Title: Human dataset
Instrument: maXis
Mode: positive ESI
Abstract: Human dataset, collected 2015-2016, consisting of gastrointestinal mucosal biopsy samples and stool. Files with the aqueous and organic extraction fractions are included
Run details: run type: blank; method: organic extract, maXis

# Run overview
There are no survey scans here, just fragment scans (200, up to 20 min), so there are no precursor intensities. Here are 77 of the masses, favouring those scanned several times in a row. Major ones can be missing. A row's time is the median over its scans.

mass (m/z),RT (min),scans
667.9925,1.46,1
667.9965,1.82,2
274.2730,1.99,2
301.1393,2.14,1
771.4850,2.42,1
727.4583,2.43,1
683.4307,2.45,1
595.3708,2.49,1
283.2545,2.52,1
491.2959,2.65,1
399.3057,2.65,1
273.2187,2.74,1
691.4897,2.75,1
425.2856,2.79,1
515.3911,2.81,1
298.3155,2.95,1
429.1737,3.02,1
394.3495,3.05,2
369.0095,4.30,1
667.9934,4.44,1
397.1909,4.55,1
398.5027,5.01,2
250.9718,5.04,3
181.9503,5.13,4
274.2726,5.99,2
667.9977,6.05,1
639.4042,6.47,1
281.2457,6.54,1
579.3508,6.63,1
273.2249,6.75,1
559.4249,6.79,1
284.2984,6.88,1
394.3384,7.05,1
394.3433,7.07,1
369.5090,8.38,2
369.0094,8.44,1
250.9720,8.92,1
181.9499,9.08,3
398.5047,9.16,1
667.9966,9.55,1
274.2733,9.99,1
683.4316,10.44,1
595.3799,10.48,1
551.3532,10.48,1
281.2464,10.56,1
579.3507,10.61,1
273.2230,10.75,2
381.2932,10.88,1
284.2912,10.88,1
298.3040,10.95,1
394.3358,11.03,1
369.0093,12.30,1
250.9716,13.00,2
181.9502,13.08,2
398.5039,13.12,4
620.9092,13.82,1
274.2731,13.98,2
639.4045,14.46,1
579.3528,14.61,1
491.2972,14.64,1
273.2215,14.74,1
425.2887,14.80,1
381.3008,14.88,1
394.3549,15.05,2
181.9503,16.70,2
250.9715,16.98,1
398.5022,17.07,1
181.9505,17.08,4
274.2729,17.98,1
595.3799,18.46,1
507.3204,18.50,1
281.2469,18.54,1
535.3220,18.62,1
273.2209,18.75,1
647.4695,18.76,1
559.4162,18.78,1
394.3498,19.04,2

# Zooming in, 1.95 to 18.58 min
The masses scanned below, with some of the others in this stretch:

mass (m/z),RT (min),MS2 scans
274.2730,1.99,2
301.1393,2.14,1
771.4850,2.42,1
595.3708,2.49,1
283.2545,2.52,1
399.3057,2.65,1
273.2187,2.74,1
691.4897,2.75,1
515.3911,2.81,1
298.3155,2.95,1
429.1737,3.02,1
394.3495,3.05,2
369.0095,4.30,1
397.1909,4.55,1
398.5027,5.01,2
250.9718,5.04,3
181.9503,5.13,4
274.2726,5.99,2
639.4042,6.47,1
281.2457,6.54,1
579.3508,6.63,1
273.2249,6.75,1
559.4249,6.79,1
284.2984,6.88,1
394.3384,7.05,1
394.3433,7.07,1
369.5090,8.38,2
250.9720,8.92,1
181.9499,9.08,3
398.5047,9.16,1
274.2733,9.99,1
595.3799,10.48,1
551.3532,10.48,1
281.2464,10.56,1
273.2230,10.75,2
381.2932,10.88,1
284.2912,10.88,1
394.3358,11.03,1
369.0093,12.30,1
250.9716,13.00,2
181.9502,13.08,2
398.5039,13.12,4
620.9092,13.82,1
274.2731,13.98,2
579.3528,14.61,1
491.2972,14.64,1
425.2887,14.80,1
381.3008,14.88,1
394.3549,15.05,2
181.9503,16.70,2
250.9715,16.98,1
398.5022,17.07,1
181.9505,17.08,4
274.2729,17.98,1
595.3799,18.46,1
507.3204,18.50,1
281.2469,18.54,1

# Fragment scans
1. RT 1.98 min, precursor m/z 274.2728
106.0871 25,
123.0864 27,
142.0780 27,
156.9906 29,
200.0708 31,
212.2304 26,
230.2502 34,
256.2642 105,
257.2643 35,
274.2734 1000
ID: Tentative composition C16H36NO2+.

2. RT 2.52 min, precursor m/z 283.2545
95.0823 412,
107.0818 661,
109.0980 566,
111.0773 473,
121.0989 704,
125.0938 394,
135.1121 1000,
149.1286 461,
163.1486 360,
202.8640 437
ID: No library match. No confident formula.

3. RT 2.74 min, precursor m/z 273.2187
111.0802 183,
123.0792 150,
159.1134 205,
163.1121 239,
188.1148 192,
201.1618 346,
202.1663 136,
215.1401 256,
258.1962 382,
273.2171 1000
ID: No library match. No confident formula.

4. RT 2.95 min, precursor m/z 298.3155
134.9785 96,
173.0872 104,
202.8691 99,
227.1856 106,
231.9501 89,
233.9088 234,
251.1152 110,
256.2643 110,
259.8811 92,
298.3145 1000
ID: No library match. No confident formula.

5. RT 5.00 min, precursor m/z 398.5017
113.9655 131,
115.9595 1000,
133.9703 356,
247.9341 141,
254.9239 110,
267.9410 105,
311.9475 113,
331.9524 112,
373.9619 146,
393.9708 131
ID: Reads as inorganic or metal-containing ion. Estimated probability 0.80.

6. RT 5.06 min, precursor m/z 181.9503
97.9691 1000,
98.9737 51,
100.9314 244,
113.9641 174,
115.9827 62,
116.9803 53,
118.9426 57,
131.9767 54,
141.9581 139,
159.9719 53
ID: Reads as inorganic or metal-containing ion. Estimated probability 0.80.

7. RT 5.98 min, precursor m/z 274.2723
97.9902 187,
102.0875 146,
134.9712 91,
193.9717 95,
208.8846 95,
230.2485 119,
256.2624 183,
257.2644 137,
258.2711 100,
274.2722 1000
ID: Ion formula C16H36NO2+; adduct and structure open. This scan alone may not settle the call.

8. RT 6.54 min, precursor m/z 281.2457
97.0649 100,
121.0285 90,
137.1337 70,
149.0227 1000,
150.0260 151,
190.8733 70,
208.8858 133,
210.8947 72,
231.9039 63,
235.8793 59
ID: Tentative composition C18H33O2+. The call may need more than this one scan. Much of the strong signal is not assigned to this ion.

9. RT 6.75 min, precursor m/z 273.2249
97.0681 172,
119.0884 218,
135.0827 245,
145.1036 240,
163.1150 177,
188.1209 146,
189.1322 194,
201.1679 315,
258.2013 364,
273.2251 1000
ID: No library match. No confident formula.

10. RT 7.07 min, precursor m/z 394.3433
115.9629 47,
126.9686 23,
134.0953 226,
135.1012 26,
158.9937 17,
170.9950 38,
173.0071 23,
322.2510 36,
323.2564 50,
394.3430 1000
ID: [M+H]+ of C28H43N; best candidate, uncertain: DODPA, CC(C)(C)CC(C)(C)c1ccc(Nc2ccc(C(C)(C)CC(C)(C)C)cc2)cc1. Estimated probability 0.52.
Chance of each structure for C28H43N [M+H]+:
- DODPA, CC(C)(C)CC(C)(C)c1ccc(Nc2ccc(C(C)(C)CC(C)(C)C)cc2)cc1: 0.52
- none of these: 0.48
Peaks:
- 134.0953 = C9H12N+
- 322.2510 = C23H32N+ loss of C5H12
- 394.3430 = precursor

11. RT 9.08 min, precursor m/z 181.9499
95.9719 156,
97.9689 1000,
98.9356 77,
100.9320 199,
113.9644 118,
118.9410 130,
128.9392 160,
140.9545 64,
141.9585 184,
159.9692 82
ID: Reads as inorganic or metal-containing ion. Estimated probability 0.80.

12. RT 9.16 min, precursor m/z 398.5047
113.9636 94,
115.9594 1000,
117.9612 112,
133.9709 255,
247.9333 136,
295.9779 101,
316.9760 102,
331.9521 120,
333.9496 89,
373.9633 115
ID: Reads as inorganic or metal-containing ion. This scan alone may not settle the call. Estimated probability 0.63.

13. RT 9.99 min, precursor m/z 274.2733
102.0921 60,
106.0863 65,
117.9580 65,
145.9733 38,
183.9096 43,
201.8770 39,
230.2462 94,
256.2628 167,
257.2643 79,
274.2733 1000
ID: Ion formula C16H36NO2+; adduct and structure open.

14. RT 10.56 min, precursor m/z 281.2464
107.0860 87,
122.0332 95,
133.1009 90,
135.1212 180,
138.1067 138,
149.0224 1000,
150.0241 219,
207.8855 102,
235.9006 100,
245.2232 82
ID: Tentative composition C18H33O2+. This scan alone may not settle the call. Much of the strong signal is not assigned to this ion.

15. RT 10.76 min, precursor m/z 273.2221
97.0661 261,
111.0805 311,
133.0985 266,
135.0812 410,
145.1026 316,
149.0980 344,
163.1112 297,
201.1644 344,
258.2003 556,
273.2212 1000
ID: Tentative composition C19H29O+.

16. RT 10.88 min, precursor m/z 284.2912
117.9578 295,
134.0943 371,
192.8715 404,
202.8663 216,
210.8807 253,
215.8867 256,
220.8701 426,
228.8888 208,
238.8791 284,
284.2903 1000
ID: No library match. No confident formula.

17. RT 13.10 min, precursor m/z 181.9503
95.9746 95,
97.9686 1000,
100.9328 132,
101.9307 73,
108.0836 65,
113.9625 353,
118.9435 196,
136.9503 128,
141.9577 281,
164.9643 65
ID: Reads as inorganic or metal-containing ion. Estimated probability 0.80.

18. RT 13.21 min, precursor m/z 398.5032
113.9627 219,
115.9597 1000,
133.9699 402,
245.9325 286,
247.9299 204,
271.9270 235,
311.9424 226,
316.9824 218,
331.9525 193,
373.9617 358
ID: Reads as inorganic or metal-containing ion. This scan alone may not settle the call. Estimated probability 0.78.

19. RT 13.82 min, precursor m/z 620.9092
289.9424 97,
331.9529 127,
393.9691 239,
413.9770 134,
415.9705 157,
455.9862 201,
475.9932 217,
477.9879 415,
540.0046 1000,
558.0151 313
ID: Reads as inorganic or metal-containing ion. Estimated probability 0.80.

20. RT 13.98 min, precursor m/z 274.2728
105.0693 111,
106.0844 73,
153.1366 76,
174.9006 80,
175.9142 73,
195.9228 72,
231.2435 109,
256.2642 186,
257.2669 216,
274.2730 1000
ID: Tentative composition C16H36NO2+.

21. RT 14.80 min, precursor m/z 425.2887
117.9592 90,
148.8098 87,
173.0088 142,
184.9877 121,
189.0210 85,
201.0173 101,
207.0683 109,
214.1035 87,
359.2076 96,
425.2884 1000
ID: Tentative composition C24H41O6+.

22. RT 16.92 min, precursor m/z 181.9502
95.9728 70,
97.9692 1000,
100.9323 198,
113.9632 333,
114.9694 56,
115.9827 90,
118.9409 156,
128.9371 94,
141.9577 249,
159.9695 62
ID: Reads as inorganic or metal-containing ion. Estimated probability 0.80.

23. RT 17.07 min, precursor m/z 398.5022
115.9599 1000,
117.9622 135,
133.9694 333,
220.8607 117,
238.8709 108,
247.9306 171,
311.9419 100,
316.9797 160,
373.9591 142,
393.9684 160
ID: Reads as inorganic or metal-containing ion. Estimated probability 0.80.

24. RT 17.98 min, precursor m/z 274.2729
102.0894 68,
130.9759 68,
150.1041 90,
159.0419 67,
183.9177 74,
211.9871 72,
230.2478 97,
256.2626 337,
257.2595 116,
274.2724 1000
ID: Tentative composition C16H36NO2+.

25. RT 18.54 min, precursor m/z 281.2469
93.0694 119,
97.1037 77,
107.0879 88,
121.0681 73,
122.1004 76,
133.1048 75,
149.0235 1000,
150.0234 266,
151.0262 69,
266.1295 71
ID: Tentative composition C18H33O2+. Much of the strong signal is not assigned to this ion.

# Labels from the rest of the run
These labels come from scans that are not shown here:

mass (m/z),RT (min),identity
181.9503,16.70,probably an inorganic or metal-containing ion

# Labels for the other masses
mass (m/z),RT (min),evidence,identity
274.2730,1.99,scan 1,tentatively C16H36NO2+
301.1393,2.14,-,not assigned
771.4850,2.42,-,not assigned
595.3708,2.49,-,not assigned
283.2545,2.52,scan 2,not assigned
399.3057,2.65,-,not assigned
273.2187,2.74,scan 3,not assigned
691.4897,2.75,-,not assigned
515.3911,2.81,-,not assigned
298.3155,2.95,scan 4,not assigned
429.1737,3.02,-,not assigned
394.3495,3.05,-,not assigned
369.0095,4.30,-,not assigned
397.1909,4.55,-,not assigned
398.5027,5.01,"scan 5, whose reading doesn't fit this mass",not assigned
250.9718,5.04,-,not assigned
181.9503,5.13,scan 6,probably an inorganic or metal-containing ion
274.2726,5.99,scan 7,probably C16H36NO2+
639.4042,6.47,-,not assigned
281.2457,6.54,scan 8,tentatively C18H33O2+ (the spectrum may be mixed)
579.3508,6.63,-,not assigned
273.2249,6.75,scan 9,not assigned
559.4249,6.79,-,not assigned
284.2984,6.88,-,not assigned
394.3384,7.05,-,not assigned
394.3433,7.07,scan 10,"tentatively DODPA, C28H43N [M+H]+, usually a lab contaminant"
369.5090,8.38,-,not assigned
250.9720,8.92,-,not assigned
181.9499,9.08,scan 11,probably an inorganic or metal-containing ion
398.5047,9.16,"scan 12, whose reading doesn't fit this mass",not assigned
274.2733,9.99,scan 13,probably C16H36NO2+
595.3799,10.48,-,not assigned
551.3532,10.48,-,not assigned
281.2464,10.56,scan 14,tentatively C18H33O2+ (the spectrum may be mixed)
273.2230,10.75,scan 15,tentatively C19H29O+
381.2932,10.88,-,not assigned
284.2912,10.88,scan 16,not assigned
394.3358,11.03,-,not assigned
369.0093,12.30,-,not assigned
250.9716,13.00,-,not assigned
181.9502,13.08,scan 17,probably an inorganic or metal-containing ion
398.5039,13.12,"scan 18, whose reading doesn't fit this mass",not assigned
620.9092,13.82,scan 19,probably an inorganic or metal-containing ion
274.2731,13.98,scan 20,tentatively C16H36NO2+
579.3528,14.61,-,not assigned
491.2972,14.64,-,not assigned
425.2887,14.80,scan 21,tentatively C24H41O6+
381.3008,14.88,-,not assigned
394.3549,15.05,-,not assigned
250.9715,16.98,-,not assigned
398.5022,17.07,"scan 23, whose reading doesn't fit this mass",not assigned
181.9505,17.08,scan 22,probably an inorganic or metal-containing ion
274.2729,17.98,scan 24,tentatively C16H36NO2+
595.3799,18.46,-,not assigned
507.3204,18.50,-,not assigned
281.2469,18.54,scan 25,tentatively C18H33O2+ (the spectrum may be mixed)